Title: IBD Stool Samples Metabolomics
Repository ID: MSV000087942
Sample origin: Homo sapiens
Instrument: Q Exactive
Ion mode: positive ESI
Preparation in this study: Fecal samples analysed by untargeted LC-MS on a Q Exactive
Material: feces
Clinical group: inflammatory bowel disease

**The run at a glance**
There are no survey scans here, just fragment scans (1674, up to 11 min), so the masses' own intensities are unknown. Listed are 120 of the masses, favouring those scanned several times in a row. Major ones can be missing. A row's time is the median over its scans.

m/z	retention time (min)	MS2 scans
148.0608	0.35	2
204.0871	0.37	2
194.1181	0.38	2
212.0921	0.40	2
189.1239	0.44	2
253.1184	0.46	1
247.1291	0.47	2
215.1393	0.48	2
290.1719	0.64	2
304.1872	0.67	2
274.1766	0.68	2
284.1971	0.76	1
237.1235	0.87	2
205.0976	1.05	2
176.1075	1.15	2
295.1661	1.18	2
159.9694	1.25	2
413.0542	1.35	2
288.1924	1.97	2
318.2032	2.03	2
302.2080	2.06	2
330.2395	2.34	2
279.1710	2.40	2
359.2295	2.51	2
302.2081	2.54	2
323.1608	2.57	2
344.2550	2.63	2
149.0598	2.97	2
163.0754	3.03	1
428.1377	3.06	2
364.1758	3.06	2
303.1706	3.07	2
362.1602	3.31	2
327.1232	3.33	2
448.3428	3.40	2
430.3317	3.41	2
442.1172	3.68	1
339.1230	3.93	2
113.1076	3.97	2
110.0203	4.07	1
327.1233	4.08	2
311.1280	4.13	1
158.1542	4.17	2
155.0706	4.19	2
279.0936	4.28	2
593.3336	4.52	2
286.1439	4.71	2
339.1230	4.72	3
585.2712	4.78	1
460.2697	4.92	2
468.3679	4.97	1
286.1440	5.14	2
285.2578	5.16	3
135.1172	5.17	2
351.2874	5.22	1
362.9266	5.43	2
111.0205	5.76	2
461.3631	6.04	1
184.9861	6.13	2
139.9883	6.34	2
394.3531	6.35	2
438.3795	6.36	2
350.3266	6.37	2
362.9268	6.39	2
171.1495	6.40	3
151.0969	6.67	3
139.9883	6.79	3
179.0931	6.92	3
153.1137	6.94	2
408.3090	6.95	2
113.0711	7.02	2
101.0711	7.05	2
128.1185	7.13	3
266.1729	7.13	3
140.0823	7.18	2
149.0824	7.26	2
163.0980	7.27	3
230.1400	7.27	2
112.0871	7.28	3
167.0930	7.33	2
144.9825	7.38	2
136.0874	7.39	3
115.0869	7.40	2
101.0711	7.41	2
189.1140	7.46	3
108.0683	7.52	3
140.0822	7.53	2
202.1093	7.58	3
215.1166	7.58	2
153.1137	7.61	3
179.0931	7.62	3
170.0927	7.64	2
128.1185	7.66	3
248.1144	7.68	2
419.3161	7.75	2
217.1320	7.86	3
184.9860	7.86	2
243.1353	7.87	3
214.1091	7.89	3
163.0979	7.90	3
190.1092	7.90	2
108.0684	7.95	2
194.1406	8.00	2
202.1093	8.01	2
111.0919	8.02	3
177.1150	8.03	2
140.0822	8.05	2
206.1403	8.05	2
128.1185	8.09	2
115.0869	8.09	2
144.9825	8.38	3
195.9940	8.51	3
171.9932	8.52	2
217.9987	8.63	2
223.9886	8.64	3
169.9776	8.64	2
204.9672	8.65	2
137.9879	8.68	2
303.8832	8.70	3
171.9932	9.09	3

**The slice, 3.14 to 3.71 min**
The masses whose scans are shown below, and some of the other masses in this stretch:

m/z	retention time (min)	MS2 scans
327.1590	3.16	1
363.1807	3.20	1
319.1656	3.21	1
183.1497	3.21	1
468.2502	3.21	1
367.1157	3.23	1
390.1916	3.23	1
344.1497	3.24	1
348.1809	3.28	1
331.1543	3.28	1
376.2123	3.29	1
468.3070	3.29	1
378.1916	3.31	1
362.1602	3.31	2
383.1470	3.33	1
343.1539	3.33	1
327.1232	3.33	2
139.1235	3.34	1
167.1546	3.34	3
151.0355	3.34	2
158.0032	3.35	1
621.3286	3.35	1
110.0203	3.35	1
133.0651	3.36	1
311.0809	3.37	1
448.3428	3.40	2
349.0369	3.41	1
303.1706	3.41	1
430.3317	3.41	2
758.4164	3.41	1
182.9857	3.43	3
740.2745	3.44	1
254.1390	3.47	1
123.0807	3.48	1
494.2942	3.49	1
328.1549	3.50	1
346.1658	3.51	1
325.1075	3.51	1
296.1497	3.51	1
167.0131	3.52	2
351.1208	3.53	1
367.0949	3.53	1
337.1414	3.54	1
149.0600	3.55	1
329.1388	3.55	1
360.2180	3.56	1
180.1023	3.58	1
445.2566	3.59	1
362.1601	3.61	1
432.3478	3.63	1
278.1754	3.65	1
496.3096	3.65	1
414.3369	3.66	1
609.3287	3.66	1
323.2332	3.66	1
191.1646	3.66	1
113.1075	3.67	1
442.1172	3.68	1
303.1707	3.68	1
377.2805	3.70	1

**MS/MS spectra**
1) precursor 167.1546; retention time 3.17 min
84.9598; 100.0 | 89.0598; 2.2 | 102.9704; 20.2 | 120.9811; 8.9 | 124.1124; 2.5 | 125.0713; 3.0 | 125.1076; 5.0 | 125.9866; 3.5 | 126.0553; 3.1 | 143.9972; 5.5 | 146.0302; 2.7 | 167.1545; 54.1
Tentative composition C10H19N2+. The call may need more than this one scan. Much of the strong signal is not assigned to this ion.

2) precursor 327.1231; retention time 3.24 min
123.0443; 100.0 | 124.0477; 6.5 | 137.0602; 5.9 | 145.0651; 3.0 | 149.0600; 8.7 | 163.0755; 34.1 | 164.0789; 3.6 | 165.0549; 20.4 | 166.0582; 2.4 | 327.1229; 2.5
Ion formula C19H19O5+; adduct and structure open.
Peak formulas, by exact mass:
327.1229: C19H19O5+ (precursor)
165.0549: C9H9O3+
163.0755: C10H11O2+
149.0600: C9H9O2+
137.0602: C8H9O2+
123.0443: C7H7O2+

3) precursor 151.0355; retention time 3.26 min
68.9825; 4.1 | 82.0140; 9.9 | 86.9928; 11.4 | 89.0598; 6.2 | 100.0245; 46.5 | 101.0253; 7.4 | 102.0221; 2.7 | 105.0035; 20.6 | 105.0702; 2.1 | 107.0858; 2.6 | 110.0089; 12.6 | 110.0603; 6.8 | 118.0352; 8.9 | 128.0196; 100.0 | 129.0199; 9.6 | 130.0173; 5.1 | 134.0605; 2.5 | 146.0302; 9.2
Probably not a sample metabolite as such: magnesium adduct ion, MgC5H7N2O2+.

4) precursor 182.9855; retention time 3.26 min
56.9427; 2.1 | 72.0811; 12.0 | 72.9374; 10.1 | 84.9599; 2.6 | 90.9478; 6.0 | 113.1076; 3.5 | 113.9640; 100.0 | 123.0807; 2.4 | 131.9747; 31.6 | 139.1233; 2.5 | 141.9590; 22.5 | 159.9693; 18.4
Reads as inorganic or metal-containing ion.

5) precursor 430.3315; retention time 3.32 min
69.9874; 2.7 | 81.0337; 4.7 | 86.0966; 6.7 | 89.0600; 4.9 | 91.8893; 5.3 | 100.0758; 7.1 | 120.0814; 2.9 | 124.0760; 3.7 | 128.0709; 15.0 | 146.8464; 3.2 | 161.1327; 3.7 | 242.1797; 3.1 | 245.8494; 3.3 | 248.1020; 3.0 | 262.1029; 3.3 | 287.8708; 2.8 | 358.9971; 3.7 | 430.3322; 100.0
Tentative composition C27H44NO3+.
Peak formulas, by exact mass:
430.3322: C27H44NO3+ (precursor)
161.1327: C12H17+
128.0709: C6H10NO2+
124.0760: C7H10NO+
120.0814: C8H10N+
100.0758: C5H10NO+
86.0966: C5H12N+
81.0337: C5H5O+

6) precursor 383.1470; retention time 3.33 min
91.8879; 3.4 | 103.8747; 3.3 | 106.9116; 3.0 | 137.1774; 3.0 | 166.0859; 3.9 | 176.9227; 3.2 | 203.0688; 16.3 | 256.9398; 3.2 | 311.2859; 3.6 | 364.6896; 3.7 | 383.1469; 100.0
Tentative composition C20H24NaO6+.

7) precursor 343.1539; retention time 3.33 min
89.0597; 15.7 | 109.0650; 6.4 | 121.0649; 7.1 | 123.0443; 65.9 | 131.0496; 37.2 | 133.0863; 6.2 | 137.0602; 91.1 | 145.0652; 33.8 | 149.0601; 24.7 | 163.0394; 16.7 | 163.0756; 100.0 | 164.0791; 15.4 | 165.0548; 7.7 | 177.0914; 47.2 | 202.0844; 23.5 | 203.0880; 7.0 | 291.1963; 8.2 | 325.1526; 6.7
Ion formula C20H23O5+; adduct and structure open.
Peak formulas, by exact mass:
177.0914: C11H13O2+
165.0548: C9H9O3+
163.0756: C10H11O2+
163.0394: C9H7O3+
149.0601: C9H9O2+
145.0652: C10H9O+
137.0602: C8H9O2+
131.0496: C9H7O+
123.0443: C7H7O2+
121.0649: C8H9O+
109.0650: C7H9O+

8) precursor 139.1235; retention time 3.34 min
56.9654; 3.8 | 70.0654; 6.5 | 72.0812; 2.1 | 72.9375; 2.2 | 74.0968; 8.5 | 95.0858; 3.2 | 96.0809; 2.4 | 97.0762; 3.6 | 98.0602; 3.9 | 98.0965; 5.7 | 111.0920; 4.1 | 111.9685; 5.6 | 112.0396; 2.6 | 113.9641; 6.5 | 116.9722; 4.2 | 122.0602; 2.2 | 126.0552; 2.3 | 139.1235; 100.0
Tentative composition C8H15N2+. The call may need more than this one scan.

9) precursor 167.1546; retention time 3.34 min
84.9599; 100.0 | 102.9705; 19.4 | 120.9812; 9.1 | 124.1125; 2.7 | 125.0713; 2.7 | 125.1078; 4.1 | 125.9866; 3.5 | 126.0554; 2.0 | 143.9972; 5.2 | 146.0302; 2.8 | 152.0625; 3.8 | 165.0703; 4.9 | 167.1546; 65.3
Tentative composition C10H19N2+. The call may need more than this one scan. Much of the strong signal is not assigned to this ion.

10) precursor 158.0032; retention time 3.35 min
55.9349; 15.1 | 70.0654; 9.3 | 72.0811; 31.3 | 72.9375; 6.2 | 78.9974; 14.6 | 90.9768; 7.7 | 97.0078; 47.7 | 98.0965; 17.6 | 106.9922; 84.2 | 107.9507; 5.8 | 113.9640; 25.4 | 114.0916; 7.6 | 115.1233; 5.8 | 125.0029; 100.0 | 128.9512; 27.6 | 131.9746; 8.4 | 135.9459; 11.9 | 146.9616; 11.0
Unknown.

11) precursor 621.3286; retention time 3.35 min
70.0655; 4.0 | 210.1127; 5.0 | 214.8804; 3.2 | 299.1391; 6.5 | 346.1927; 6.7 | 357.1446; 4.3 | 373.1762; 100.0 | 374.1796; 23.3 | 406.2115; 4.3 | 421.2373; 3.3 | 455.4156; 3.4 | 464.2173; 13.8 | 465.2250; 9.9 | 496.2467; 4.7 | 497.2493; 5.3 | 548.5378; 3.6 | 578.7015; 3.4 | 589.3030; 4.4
Tentative composition C34H45N4O7+.
Peak formulas, by exact mass:
589.3030: C33H41N4O6+
373.1762: C20H25N2O5+
357.1446: C19H21N2O5+
346.1927: C22H24N3O+
299.1391: C17H19N2O3+
210.1127: C11H16NO3+

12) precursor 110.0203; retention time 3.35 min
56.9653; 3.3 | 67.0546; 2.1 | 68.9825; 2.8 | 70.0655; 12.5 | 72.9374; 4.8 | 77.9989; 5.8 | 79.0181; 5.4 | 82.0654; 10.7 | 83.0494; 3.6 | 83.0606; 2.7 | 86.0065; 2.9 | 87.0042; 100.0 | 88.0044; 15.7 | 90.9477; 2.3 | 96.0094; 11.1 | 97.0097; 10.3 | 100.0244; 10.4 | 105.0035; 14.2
Reads as inorganic or metal-containing ion.

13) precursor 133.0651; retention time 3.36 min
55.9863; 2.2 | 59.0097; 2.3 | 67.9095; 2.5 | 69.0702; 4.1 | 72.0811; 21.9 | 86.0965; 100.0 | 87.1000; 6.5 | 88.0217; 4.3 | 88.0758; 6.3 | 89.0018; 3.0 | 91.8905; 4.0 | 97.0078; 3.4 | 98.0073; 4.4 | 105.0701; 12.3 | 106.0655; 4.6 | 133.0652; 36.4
Precursor loses CO to 105.0701. Small ions: 105.0701 C8H9+, 86.0965 C5H12N+, 72.0811 C4H10N+. Possible markers: 86.0965 (leucine or isoleucine immonium).

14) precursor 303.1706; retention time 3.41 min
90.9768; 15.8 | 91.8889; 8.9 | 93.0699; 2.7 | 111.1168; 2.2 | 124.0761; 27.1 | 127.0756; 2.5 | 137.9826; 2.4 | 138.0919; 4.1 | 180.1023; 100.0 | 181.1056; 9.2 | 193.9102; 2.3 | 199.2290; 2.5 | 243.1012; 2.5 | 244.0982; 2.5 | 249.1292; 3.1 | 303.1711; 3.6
Tentative composition C17H23N2O3+.
Peak formulas, by exact mass:
303.1711: C17H23N2O3+ (precursor)
180.1023: C10H14NO2+
138.0919: C8H12NO+
124.0761: C7H10NO+

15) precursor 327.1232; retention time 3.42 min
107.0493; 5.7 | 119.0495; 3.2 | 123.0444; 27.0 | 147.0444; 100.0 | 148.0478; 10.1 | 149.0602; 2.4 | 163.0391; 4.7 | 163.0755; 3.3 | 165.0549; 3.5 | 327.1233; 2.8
Ion formula C19H19O5+; adduct and structure open.
Peak formulas, by exact mass:
327.1233: C19H19O5+ (precursor)
163.0391: C9H7O3+
147.0444: C9H7O2+
123.0444: C7H7O2+
107.0493: C7H7O+

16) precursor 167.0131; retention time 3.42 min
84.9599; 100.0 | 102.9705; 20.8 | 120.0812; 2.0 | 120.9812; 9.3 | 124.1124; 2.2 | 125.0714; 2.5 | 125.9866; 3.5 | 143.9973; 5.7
Reads as inorganic or metal-containing ion.

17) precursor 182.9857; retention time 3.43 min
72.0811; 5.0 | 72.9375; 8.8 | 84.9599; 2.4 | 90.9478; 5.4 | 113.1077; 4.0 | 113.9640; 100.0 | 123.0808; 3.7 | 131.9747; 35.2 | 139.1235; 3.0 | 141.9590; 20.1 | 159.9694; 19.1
Reads as inorganic or metal-containing ion.

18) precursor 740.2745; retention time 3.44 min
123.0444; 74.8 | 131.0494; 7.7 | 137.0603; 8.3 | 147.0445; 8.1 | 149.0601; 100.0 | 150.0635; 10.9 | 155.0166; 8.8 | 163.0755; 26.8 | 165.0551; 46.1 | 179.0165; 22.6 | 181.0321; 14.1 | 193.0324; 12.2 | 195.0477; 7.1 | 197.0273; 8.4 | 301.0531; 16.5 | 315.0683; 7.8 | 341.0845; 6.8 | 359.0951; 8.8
Small ions: 137.0603 C8H9O2+, 123.0444 C7H7O2+. Candidate ion formulas, none certain: C38H46NO12S+, score 0.11.

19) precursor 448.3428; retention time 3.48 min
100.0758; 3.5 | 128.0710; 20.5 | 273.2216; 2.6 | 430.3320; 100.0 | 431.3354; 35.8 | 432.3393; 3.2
Ion formula C27H46NO4+; adduct and structure open.
Peak formulas, by exact mass:
430.3320: C27H44NO3+
128.0710: C6H10NO2+

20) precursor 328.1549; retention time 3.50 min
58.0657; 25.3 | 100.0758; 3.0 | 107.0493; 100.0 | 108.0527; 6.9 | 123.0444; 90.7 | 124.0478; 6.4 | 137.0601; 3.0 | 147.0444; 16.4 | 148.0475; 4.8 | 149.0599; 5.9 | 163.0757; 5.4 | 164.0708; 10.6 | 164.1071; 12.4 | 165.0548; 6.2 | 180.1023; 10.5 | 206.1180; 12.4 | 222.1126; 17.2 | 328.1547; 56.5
C19H22NO4+; most likely C19H21NO4 as [M+H]+. No structure assigned.
Peak formulas, by exact mass:
328.1547: C19H22NO4+ (precursor)
222.1126: C12H16NO3+
206.1180: C12H16NO2+
180.1023: C10H14NO2+
165.0548: C9H9O3+
164.1071: C10H14NO+
164.0708: C9H10NO2+
163.0757: C10H11O2+
149.0599: C9H9O2+
147.0444: C9H7O2+
123.0444: C7H7O2+
107.0493: C7H7O+
58.0657: C3H8N+

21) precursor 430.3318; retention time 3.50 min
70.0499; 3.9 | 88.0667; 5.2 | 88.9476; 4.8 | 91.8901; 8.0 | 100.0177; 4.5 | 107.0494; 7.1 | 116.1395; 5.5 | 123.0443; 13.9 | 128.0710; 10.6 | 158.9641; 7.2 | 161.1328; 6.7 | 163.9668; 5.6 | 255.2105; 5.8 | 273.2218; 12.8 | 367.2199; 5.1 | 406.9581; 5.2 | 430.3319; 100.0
Ion formula C27H44NO3+; adduct and structure open.
Peak formulas, by exact mass:
430.3319: C27H44NO3+ (precursor)
273.2218: C19H29O+
255.2105: C19H27+
161.1328: C12H17+
128.0710: C6H10NO2+
123.0443: C7H7O2+
107.0494: C7H7O+

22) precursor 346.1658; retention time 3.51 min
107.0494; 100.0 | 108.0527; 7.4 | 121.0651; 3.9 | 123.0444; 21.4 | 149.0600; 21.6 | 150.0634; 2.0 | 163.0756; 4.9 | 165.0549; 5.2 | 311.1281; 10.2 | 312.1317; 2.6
C19H24NO5+; most likely C19H20O5 as [M+NH4]+. No structure assigned.
Peak formulas, by exact mass:
311.1281: C19H19O4+
165.0549: C9H9O3+
163.0756: C10H11O2+
149.0600: C9H9O2+
123.0444: C7H7O2+
107.0494: C7H7O+

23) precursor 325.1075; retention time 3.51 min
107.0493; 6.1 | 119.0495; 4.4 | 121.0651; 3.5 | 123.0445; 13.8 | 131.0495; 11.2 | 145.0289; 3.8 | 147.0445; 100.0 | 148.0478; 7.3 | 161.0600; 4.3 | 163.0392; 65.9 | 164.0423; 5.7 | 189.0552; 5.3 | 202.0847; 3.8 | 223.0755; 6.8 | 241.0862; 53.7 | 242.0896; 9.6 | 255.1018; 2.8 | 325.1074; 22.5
[M+H]+ of C19H16O5; a weak lead is O=C(C=Cc1ccc(O)cc1)CC(=O)C=Cc1ccc(O)c(O)c1 or something close to it.
Peak formulas, by exact mass:
325.1074: C19H17O5+ (precursor)
241.0862: C15H13O3+
223.0755: C15H11O2+
189.0552: C11H9O3+
163.0392: C9H7O3+
161.0600: C10H9O2+
147.0445: C9H7O2+
131.0495: C9H7O+
123.0445: C7H7O2+
119.0495: C8H7O+
107.0493: C7H7O+
Chance of each structure for C19H16O5 [M+H]+:
O=C(C=Cc1ccc(O)cc1)CC(=O)C=Cc1ccc(O)c(O)c1 (0.32)
O=C(C=Cc1ccccc1O)C=C(O)C=Cc1ccc(O)c(O)c1 (0.06)
O=C(C=Cc1ccc(O)cc1)CC(=O)C=Cc1c(O)cccc1O (0.04)
none of these (0.58)

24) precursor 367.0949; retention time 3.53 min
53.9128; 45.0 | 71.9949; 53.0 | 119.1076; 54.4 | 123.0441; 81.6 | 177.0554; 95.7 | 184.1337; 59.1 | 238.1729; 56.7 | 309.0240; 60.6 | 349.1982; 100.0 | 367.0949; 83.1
Appears at about the same time as scan 22, and the two masses fit one molecule, C19H20O5, as [M+NH4]+ there and [M+K]+ here. So this ion is probably C19H20KO5+.

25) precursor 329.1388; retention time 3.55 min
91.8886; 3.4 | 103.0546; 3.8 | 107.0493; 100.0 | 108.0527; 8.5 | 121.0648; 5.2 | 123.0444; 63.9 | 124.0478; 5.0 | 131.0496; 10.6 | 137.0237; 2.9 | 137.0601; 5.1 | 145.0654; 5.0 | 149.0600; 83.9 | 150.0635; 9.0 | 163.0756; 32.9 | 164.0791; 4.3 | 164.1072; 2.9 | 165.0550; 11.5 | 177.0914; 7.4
Elutes with scan 22, and together they fit one molecule, C19H20O5, as [M+NH4]+ there and [M+H]+ here. So this ion is probably C19H21O5+.
Peak formulas, by exact mass:
177.0914: C11H13O2+
165.0550: C9H9O3+
163.0756: C10H11O2+
149.0600: C9H9O2+
145.0654: C10H9O+
137.0601: C8H9O2+
131.0496: C9H7O+
123.0444: C7H7O2+
121.0648: C8H9O+
107.0493: C7H7O+

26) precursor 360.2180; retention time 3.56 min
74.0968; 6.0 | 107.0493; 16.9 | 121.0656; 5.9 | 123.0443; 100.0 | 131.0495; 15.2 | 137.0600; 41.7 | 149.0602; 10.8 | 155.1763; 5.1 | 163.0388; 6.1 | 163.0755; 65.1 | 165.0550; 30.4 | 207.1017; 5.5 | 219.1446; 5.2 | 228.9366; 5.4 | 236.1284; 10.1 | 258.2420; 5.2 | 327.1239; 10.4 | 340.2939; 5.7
Candidate ion formulas, none certain: C21H30NO4+, score 0.58. If C21H30NO4+: assigned product ions: 236.1284 C13H18NO3+, 207.1017 C12H15O3+, 165.0550 C9H9O3+, 163.0755 C10H11O2+, 163.0388 C9H7O3+, 149.0602 C9H9O2+, 137.0600 C8H9O2+, 131.0495 C9H7O+, 123.0443 C7H7O2+, 121.0656 C8H9O+, 107.0493 C7H7O+.

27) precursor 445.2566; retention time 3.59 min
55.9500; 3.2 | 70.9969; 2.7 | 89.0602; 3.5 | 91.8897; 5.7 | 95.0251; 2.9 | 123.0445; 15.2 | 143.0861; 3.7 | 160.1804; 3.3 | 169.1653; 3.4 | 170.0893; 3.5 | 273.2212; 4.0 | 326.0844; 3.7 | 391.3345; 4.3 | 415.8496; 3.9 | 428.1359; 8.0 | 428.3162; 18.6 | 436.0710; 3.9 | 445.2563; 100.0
Tentative composition C24H38NaO6+. Another ion of the same compound would help confirm this.

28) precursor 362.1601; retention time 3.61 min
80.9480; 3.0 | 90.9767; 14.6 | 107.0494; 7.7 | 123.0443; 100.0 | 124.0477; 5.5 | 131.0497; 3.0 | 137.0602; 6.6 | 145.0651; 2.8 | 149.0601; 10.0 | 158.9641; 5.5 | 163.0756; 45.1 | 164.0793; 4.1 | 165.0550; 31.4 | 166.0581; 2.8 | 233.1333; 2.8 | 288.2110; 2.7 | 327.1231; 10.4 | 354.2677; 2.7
C19H24NO6+; most likely C19H20O6 as [M+NH4]+. No structure assigned.
Peak formulas, by exact mass:
327.1231: C19H19O5+
165.0550: C9H9O3+
163.0756: C10H11O2+
149.0601: C9H9O2+
137.0602: C8H9O2+
123.0443: C7H7O2+
107.0494: C7H7O+
Chance of each structure for C19H20O6 [M+NH4]+:
1,7-bis(3,4-dihydroxyphenyl)heptane-3,5-dione, O=C(CCc1ccc(O)c(O)c1)CC(=O)CCc1ccc(O)c(O)c1 (0.28)
1,7-bis(3,4-dihydroxyphenyl)-6-hydroxyhept-4-en-3-one, O=C(C=CC(O)Cc1ccc(O)c(O)c1)CCc1ccc(O)c(O)c1 (0.13)
none of these (0.59)

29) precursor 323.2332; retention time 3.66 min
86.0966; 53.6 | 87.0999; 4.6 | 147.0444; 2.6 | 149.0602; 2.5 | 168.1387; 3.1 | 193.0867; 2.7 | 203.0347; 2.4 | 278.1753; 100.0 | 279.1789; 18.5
Ion C18H31N2O3+; neutral C18H30N2O3, RDBE 5; structure open.
Peak formulas, by exact mass:
278.1753: C16H24NO3+
86.0966: C5H12N+

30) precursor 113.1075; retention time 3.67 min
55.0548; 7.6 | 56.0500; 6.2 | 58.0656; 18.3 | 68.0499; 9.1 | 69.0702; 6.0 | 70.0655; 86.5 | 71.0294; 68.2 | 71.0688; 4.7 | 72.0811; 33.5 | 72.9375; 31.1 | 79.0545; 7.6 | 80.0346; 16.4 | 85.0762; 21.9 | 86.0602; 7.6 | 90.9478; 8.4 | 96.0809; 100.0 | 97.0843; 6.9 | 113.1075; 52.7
Ion formula C6H13N2+; adduct and structure open.
Peak formulas, by exact mass:
113.1075: C6H13N2+ (precursor)
96.0809: C6H10N+
85.0762: C4H9N2+
72.0811: C4H10N+
70.0655: C4H8N+
69.0702: C5H9+
68.0499: C4H6N+
58.0656: C3H8N+
56.0500: C3H6N+
55.0548: C4H7+

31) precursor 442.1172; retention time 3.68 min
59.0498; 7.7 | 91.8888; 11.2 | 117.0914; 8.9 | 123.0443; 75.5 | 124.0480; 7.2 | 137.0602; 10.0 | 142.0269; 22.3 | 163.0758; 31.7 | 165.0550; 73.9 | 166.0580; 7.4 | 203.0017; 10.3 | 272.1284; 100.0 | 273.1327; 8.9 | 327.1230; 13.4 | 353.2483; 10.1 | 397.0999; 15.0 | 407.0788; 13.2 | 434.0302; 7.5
Small ions: 137.0602 C8H9O2+, 123.0443 C7H7O2+, 117.0914 C6H13O2+, 59.0498 C3H7O+.

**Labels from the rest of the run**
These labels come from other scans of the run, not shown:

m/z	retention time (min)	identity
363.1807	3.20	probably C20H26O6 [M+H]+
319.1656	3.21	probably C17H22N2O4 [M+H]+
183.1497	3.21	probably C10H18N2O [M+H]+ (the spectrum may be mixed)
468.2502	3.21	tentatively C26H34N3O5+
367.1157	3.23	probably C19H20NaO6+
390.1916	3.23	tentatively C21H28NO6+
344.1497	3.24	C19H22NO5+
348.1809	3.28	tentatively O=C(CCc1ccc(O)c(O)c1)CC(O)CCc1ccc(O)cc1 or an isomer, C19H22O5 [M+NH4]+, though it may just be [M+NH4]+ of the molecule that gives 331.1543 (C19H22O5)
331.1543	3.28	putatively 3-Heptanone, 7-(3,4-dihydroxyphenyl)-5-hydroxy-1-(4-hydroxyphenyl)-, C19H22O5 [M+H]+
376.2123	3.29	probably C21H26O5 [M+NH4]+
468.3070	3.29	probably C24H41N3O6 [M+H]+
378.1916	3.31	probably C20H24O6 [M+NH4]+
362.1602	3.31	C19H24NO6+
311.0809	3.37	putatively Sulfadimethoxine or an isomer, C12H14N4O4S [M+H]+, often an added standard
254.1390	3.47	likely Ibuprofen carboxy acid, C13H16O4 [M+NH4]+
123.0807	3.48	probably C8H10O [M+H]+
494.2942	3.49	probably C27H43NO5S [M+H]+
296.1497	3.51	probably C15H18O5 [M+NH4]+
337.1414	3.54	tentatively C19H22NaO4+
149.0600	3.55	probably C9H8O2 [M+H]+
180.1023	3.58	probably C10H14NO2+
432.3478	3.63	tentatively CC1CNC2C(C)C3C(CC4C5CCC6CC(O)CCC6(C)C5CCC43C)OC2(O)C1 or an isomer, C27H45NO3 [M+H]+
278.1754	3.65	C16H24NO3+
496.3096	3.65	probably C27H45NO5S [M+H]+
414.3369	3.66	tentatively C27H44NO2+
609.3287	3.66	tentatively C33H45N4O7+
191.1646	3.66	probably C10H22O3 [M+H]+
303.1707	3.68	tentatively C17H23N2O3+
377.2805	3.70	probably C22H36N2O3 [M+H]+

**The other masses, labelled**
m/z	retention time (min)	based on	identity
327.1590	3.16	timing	probably [M+H-2H2O]+ of the molecule that gives 363.1807 (C20H26O6)
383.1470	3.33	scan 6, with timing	probably [M+Na]+ of the molecule that gives 378.1916 (C20H24O6)
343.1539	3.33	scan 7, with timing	probably [M+H-H2O]+ of the molecule that gives 378.1916 (C20H24O6)
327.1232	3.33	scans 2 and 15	C19H19O5+
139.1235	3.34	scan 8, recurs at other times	tentatively C8H15N2+ (perhaps background, or a peak's tail)
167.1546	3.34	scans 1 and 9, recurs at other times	tentatively C10H19N2+ (the spectrum may be mixed) (perhaps background, or a peak's tail)
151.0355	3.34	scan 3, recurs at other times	probably a magnesium adduct ion (perhaps background, or a peak's tail)
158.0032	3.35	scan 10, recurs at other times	unassigned (perhaps background, or a peak's tail)
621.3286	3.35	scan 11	tentatively C34H45N4O7+
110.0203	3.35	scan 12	probably an inorganic or metal-containing ion
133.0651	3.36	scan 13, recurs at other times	unassigned (perhaps background, or a peak's tail)
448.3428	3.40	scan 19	C27H46NO4+
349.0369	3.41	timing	probably [M+K]+ of the molecule that gives 311.0809 (putatively Sulfadimethoxine or an isomer), often an added standard
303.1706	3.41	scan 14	tentatively C17H23N2O3+
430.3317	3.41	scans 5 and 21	tentatively C27H44NO3+
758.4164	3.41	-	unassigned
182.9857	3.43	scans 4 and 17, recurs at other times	probably an inorganic or metal-containing ion (perhaps background, or a peak's tail)
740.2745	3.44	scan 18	unassigned
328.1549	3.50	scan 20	probably C19H21NO4 [M+H]+
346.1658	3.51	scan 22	probably C19H20O5 [M+NH4]+
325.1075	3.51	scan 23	tentatively O=C(C=Cc1ccc(O)cc1)CC(=O)C=Cc1ccc(O)c(O)c1 or an isomer, C19H16O5 [M+H]+
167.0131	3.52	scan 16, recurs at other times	probably an inorganic or metal-containing ion (perhaps background, or a peak's tail)
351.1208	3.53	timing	probably [M+Na]+ of the molecule that gives 346.1658 (C19H20O5)
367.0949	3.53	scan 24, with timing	probably [M+K]+ of the molecule that gives 346.1658 (C19H20O5)
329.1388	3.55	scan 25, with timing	probably [M+H]+ of the molecule that gives 346.1658 (C19H20O5)
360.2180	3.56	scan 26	unassigned
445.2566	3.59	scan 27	tentatively C24H38NaO6+
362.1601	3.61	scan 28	probably C19H20O6 [M+NH4]+
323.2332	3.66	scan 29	C18H31N2O3+
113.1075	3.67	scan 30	C6H13N2+
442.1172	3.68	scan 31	unassigned

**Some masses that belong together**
- At 3.20 min, 2 masses probably come from one molecule, C20H26O6: 363.1807 [M+H]+ and 327.1590 [M+H-2H2O]+.
- At 3.31 min, 3 masses probably come from one molecule, C20H24O6: 378.1916 [M+NH4]+, 383.1470 [M+Na]+ and 343.1539 [M+H-H2O]+.
- At 3.37 min, 2 masses probably come from one molecule, putatively Sulfadimethoxine or an isomer (C12H14N4O4S), often an added standard: 311.0809 [M+H]+ and 349.0369 [M+K]+.
- At 3.51 min, 4 masses probably come from one molecule, C19H20O5: 346.1658 [M+NH4]+, 329.1388 [M+H]+, 351.1208 [M+Na]+ and 367.0949 [M+K]+.